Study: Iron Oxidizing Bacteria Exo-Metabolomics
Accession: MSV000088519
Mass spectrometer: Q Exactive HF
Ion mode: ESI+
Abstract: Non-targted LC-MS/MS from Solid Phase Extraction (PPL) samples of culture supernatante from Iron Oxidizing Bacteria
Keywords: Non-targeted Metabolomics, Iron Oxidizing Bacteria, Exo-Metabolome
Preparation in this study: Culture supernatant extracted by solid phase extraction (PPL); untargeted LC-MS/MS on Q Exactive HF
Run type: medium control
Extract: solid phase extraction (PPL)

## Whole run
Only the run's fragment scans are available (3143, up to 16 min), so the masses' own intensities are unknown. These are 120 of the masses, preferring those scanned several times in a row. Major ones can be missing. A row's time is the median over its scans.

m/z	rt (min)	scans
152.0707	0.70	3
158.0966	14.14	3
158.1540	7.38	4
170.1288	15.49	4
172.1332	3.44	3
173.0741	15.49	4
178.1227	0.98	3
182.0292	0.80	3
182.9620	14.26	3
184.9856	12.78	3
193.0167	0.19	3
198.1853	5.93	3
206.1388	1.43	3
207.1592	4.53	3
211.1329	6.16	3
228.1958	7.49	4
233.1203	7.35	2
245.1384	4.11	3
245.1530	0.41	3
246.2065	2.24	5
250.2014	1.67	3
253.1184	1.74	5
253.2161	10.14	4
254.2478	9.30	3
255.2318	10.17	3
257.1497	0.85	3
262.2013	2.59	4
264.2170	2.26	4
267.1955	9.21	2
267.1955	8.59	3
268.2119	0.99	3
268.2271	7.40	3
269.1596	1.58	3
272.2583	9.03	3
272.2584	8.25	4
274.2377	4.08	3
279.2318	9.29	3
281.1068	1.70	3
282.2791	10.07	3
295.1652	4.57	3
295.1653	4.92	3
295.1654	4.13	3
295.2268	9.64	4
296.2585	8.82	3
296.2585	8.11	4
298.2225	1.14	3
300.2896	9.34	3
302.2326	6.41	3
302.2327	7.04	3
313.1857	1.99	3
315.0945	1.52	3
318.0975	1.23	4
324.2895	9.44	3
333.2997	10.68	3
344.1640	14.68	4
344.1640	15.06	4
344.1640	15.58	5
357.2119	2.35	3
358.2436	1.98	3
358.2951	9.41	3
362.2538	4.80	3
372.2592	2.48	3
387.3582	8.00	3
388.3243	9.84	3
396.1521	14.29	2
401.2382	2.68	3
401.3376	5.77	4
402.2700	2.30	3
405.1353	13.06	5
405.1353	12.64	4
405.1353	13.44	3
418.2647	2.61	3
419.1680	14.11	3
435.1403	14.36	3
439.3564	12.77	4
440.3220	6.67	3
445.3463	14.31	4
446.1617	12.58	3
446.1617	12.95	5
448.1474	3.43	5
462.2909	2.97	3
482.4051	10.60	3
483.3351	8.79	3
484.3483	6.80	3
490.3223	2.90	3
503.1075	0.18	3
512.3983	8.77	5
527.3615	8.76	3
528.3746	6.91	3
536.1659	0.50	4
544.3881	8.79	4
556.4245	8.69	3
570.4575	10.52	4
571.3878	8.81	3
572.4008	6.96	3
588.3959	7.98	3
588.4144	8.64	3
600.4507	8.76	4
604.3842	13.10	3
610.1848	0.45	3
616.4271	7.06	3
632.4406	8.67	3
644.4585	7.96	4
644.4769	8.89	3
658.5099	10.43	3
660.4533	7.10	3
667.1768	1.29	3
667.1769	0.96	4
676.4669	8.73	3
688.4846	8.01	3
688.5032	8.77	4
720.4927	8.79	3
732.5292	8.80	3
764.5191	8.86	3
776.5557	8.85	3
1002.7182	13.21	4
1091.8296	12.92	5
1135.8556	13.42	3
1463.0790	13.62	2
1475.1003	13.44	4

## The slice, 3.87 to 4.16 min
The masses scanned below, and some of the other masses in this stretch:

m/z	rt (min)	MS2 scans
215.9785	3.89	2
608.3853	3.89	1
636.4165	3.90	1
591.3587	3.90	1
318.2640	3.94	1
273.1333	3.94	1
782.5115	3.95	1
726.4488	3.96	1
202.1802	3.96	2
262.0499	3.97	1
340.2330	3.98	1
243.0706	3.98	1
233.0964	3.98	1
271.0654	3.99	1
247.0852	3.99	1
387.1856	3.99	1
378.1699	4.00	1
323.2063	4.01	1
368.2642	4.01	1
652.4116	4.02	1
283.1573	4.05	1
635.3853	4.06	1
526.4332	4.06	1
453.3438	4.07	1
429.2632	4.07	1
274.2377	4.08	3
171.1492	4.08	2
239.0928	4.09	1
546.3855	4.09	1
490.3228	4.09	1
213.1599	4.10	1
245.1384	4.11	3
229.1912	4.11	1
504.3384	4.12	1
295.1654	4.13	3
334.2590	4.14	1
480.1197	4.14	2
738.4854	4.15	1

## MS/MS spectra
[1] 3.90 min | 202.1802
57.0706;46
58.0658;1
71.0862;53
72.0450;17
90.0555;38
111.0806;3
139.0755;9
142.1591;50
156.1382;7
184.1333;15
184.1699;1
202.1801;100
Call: C11H24NO2+; most likely C11H23NO2 as [M+H]+. No structure assigned. Likely class: Carboxylic acids and derivatives.
Peak assignments:
- 202.1801 precursor
- 156.1382 C9H18NO+ (C2H6O lost)
- 142.1591 C9H20N+ (C2H4O2 lost)
- 111.0806 C7H11O+
- 90.0555 C3H8NO2+ (C8H16 lost)
- 72.0450 C3H6NO+ (C8H18O lost)
- 71.0862 C5H11+ (C6H13NO2 lost)
- 57.0706 C4H9+ (C7H15NO2 lost)

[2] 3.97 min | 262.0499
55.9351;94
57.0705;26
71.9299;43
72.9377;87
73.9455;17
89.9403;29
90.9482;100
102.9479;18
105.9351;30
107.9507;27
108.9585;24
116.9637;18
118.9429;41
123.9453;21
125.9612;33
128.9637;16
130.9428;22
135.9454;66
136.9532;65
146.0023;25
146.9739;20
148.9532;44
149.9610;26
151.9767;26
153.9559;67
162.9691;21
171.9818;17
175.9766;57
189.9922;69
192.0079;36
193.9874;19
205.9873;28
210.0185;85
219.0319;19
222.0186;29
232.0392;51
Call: Reads as inorganic or metal-containing ion.

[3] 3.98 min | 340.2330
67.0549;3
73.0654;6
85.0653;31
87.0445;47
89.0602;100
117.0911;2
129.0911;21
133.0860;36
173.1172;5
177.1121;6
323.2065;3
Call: [M+NH4]+ of C15H30O7; best candidate, uncertain: C=CCOCCOCCOCCOCCOCCOCCO. Likely class: Organooxygen compounds.
Chance of each structure for C15H30O7 [M+NH4]+:
- 55% C=CCOCCOCCOCCOCCOCCOCCO
- 4% C=C(C)OCCOCCOCCOCCOCCOCCO
- 41% something else
Peak assignments:
- 177.1121 C8H17O4+ (C7H17NO3 lost)
- 173.1172 C9H17O3+
- 133.0860 C6H13O3+
- 129.0911 C7H13O2+
- 89.0602 C4H9O2+
- 87.0445 C4H7O2+
- 85.0653 C5H9O+
- 73.0654 C4H9O+

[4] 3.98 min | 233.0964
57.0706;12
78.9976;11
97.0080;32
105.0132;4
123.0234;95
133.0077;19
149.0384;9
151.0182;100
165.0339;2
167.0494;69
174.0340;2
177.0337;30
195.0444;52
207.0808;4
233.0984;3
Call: Mass differences fit C4H8 to 177.0337. Tentative formulas, best first: C17H13O+, score 0.87. Under C17H13O+: fragments: 207.0808 C15H11O+, 167.0494 C12H7O+.

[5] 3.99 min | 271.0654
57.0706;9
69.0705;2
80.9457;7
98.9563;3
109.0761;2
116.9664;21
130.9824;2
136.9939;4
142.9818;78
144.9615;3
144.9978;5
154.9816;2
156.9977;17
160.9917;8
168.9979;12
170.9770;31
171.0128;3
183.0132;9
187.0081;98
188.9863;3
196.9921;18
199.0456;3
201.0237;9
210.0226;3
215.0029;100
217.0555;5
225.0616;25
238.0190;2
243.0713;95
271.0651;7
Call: Mass differences fit CO to 243.0713, CH2O2 to 225.0616, C4H8 to 215.0029. Tentative formulas, best first: C14H17Cl2O+, score 0.18.

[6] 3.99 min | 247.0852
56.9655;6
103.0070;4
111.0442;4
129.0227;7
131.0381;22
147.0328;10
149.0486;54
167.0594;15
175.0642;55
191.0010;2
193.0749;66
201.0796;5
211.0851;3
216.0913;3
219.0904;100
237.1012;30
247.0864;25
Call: Probably not a sample metabolite as such: calcium adduct ion, CaC9H19O5+.

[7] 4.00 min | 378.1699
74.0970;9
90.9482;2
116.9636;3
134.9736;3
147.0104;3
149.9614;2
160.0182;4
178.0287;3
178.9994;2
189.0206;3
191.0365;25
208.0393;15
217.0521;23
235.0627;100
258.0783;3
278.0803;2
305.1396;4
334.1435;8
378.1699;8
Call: Probably not a sample metabolite as such: iron adduct ion, FeC16H34O6+.

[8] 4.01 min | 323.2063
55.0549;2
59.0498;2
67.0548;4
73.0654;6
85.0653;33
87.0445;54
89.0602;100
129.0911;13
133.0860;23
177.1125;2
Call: Appears at about the same time as scan 3, and the two masses fit one molecule, C15H30O7, as [M+NH4]+ there and [M+H]+ here. That would make the ion C15H31O7+.
Chance of each structure for C15H30O7 [M+H]+:
- 40% C=CCOCCOCCOCCOCCOCCOCCO
- 6% C=C(C)OCCOCCOCCOCCOCCOCCO
- 54% something else
Peak assignments:
- 133.0860 C6H13O3+ (C9H18O4 lost)
- 129.0911 C7H13O2+ (C8H18O5 lost)
- 89.0602 C4H9O2+
- 87.0445 C4H7O2+
- 85.0653 C5H9O+
- 73.0654 C4H9O+

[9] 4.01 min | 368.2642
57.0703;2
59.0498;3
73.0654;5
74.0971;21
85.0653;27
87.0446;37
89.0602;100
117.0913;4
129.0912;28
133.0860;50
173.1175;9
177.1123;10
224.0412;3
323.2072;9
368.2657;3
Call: Ion formula C17H38NO7+; adduct and structure open.
Peak assignments:
- 368.2657 precursor
- 323.2072 C15H31O7+ (C2H7N lost)
- 177.1123 C8H17O4+ (C9H21NO3 lost)
- 173.1175 C9H17O3+
- 133.0860 C6H13O3+
- 129.0912 C7H13O2+
- 89.0602 C4H9O2+
- 87.0446 C4H7O2+
- 85.0653 C5H9O+
- 73.0654 C4H9O+

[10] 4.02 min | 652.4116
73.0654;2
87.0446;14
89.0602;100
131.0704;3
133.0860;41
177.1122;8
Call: Tentative: HO-PEG14-OH (C28H58O15, [M+NH4]+), OCCOCCOCCOCCOCCOCCOCCOCCOCCOCCOCCOCCOCCOCCO, or a close isomer.
Peak assignments:
- 177.1122 C8H17O4+
- 133.0860 C6H13O3+
- 131.0704 C6H11O3+
- 89.0602 C4H9O2+
- 87.0446 C4H7O2+
- 73.0654 C4H9O+

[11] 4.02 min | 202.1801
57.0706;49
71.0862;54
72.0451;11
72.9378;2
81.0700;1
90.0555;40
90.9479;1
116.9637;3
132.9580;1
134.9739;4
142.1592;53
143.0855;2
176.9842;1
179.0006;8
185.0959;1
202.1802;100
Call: C11H24NO2+; most likely C11H23NO2 as [M+H]+. No structure assigned. Likely class: Carboxylic acids and derivatives.
Peak assignments:
- 202.1802 precursor
- 142.1592 C9H20N+ (C2H4O2 lost)
- 90.0555 C3H8NO2+ (C8H16 lost)
- 72.0451 C3H6NO+ (C8H18O lost)
- 71.0862 C5H11+ (C6H13NO2 lost)
- 57.0706 C4H9+ (C7H15NO2 lost)

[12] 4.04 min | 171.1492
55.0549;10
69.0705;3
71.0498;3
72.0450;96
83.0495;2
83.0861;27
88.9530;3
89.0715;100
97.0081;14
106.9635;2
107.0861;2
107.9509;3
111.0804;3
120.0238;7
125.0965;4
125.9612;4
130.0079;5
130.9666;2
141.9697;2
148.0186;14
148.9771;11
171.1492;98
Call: C9H19N2O+; most likely C9H18N2O as [M+H]+. No structure assigned.
Chance of each structure for C9H18N2O [M+H]+:
- 50% 3-Cyclohexyl-1,1-dimethylurea, CN(C)C(=O)NC1CCCCC1
- 50% something else
Peak assignments:
- 171.1492 precursor
- 89.0715 C3H9N2O+ (C6H10 lost)
- 83.0861 C6H11+ (C3H8N2O lost)
- 72.0450 C3H6NO+ (C6H13N lost)
- 55.0549 C4H7+ (C5H12N2O lost)

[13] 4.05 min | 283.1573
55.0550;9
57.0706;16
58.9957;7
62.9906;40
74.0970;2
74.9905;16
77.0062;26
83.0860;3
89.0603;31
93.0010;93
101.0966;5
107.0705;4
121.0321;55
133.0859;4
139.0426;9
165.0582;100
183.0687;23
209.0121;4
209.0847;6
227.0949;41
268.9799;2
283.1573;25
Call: C12H27O5S+; most likely C12H26O5S as [M+H]+. No structure assigned.
Chance of each structure for C12H26O5S [M+H]+:
- 13% CCCCOCCOCCOCCS(=O)(=O)CC (in silico)
- 87% something else
Peak assignments:
- 283.1573 precursor
- 227.0949 C8H19O5S+ (C4H8 lost)
- 209.0847 C8H17O4S+ (C4H10O lost)
- 183.0687 C6H15O4S+ (C6H12O lost)
- 165.0582 C6H13O3S+ (C6H14O2 lost)
- 139.0426 C4H11O3S+ (C8H16O2 lost)
- 121.0321 C4H9O2S+ (C8H18O3 lost)
- 101.0966 C6H13O+ (C6H14O4S lost)
- 93.0010 C2H5O2S+ (C10H22O3 lost)
- 89.0603 C4H9O2+ (C8H18O3S lost)
- 77.0062 C2H5OS+
- 74.9905 C2H3OS+
- 62.9906 CH3OS+
- 58.9957 C2H3S+
- 57.0706 C4H9+
- 55.0550 C4H7+

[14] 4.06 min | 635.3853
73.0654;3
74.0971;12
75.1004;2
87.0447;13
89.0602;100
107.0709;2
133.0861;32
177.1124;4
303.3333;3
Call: Elutes with scan 10, and together they fit one molecule, C28H58O15, as [M+NH4]+ there and [M+H]+ here. [M+H]+ of C28H58O15, probably HO-PEG14-OH, OCCOCCOCCOCCOCCOCCOCCOCCOCCOCCOCCOCCOCCOCCO. Likely class: Organooxygen compounds.
Chance of each structure for C28H58O15 [M+H]+:
- 82% HO-PEG14-OH, OCCOCCOCCOCCOCCOCCOCCOCCOCCOCCOCCOCCOCCOCCO
- 18% something else
Peak assignments:
- 177.1124 C8H17O4+ (piece *CCOCCOCCOCCO)
- 133.0861 C6H13O3+ (piece *CCOCCOCCO)
- 89.0602 C4H9O2+ (piece *CCOCCO)
- 87.0447 C4H7O2+

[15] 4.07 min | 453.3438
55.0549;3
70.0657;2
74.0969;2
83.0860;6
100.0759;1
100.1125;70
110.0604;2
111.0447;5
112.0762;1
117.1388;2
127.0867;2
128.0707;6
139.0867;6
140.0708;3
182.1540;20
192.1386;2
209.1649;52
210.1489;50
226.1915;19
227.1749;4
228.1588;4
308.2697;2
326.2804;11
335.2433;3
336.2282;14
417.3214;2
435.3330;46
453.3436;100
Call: Ion formula C24H45N4O4+; adduct and structure open. Likely class: Lactams.
Peak assignments:
- 453.3436 precursor
- 326.2804 C18H36N3O2+ (C6H9NO2 lost)
- 226.1915 C12H24N3O+
- 210.1489 C12H20NO2+
- 209.1649 C12H21N2O+
- 182.1540 C11H20NO+
- 140.0708 C7H10NO2+
- 139.0867 C7H11N2O+
- 128.0707 C6H10NO2+
- 111.0447 C6H7O2+
- 100.1125 C6H14N+
- 83.0860 C6H11+

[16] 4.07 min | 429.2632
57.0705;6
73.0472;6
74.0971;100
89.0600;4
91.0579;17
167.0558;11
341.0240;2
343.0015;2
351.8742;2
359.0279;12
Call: Small ions: 74.0971 C4H12N+, 57.0705 C4H9+.

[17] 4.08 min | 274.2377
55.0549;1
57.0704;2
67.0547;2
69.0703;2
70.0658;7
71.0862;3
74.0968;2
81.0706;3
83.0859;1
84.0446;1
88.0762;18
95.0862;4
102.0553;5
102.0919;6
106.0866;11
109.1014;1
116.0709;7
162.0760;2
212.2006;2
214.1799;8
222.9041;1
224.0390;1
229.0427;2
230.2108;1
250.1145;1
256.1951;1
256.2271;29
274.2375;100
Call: Ion formula C15H32NO3+; adduct and structure open.
Peak assignments:
- 274.2375 precursor
- 256.2271 C15H30NO2+ (H2O lost)
- 214.1799 C12H24NO2+ (C3H8O lost)
- 116.0709 C5H10NO2+ (C10H22O lost)
- 106.0866 C4H12NO2+ (C11H20O lost)
- 102.0919 C5H12NO+ (C10H20O2 lost)
- 102.0553 C4H8NO2+ (C11H24O lost)
- 95.0862 C7H11+
- 88.0762 C4H10NO+ (C11H22O2 lost)
- 84.0446 C4H6NO+
- 83.0859 C6H11+ (C9H21NO3 lost)
- 81.0706 C6H9+
- 74.0968 C4H12N+
- 71.0862 C5H11+
- 70.0658 C4H8N+
- 69.0703 C5H9+
- 67.0547 C5H7+
- 57.0704 C4H9+
- 55.0549 C4H7+

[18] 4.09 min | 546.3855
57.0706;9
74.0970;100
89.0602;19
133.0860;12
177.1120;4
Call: Small ions: 133.0860 C6H13O3+, 89.0602 C4H9O2+, 74.0970 C4H12N+. Often a marker: 89.0602 (polyethylene glycol unit); isomers are possible.

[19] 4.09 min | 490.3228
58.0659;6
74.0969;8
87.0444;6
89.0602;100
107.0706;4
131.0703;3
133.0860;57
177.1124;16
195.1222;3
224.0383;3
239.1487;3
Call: Tentative composition C21H48NO11+.
Chance of each structure for C21H44O11 [M+NH4]+:
- 15% COCCOCCOCCOCCOCCOCCOCCOCCOCCOCCO
- 85% something else
Peak assignments:
- 177.1124 C8H17O4+
- 133.0860 C6H13O3+
- 89.0602 C4H9O2+
- 87.0444 C4H7O2+

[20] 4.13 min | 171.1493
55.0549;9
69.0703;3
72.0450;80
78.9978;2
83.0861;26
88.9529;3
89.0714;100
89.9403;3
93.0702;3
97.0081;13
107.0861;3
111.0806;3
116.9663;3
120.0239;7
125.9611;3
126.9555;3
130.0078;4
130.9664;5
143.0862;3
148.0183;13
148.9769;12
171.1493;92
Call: C9H19N2O+; most likely C9H18N2O as [M+H]+. No structure assigned.
Chance of each structure for C9H18N2O [M+H]+:
- 50% 3-Cyclohexyl-1,1-dimethylurea, CN(C)C(=O)NC1CCCCC1
- 50% something else
Peak assignments:
- 171.1493 precursor
- 89.0714 C3H9N2O+ (C6H10 lost)
- 83.0861 C6H11+ (C3H8N2O lost)
- 72.0450 C3H6NO+ (C6H13N lost)
- 55.0549 C4H7+ (C5H12N2O lost)

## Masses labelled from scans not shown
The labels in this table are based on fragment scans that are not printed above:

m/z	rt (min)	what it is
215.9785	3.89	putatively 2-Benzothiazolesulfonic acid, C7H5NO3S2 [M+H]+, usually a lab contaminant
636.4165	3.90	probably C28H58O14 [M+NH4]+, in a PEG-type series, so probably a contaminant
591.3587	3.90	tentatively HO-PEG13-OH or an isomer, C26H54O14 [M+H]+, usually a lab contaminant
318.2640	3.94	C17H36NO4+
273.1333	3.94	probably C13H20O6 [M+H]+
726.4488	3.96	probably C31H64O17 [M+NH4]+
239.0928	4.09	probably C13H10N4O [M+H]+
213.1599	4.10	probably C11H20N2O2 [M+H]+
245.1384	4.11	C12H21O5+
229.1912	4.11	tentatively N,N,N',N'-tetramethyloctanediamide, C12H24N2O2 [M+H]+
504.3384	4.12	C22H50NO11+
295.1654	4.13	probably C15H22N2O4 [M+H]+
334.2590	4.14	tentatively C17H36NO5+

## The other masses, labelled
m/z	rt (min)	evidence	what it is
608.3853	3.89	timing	probably [M+NH4]+ of the molecule that gives 591.3587 (tentatively HO-PEG13-OH or an isomer), usually a lab contaminant
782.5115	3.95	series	probably a PEG-type polymer or detergent, one of a series with steps of C2H4O
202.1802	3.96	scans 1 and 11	probably C11H23NO2 [M+H]+
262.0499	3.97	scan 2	probably an inorganic or metal-containing ion
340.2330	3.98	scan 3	tentatively C=CCOCCOCCOCCOCCOCCOCCO, C15H30O7 [M+NH4]+, usually a lab contaminant
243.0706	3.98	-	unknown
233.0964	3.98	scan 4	unknown
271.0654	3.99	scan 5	unknown
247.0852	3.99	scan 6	probably a calcium adduct ion
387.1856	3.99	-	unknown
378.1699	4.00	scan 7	probably an iron adduct ion
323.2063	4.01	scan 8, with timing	probably [M+H]+ of the molecule that gives 340.2330 (tentatively C=CCOCCOCCOCCOCCOCCOCCO), usually a lab contaminant
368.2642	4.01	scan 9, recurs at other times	C17H38NO7+ (perhaps background, or a peak's tail)
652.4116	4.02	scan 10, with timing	probably [M+NH4]+ of the molecule that gives 635.3853 (likely HO-PEG14-OH), usually a lab contaminant
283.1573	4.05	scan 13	probably C12H26O5S [M+H]+
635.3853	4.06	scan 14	likely HO-PEG14-OH, C28H58O15 [M+H]+, usually a lab contaminant
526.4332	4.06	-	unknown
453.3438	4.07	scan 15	C24H45N4O4+
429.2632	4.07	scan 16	unknown
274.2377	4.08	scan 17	C15H32NO3+
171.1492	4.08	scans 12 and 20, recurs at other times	probably C9H18N2O [M+H]+ (perhaps background, or a peak's tail)
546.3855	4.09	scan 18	unknown
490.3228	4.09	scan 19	tentatively C21H48NO11+, in a PEG-type series, so probably a contaminant
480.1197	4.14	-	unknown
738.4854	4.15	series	probably a PEG-type polymer or detergent, one of a series with steps of C2H4O

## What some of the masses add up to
- At 3.90 min, 2 masses probably come from one molecule, tentatively HO-PEG13-OH or an isomer (C26H54O14), usually a lab contaminant: 591.3587 [M+H]+ and 608.3853 [M+NH4]+.
- At 3.98 min, 2 masses probably come from one molecule, tentatively C=CCOCCOCCOCCOCCOCCOCCO (C15H30O7), usually a lab contaminant: 340.2330 [M+NH4]+ and 323.2063 [M+H]+.
- At 4.06 min, 2 masses probably come from one molecule, likely HO-PEG14-OH (C28H58O15), usually a lab contaminant: 635.3853 [M+H]+ and 652.4116 [M+NH4]+.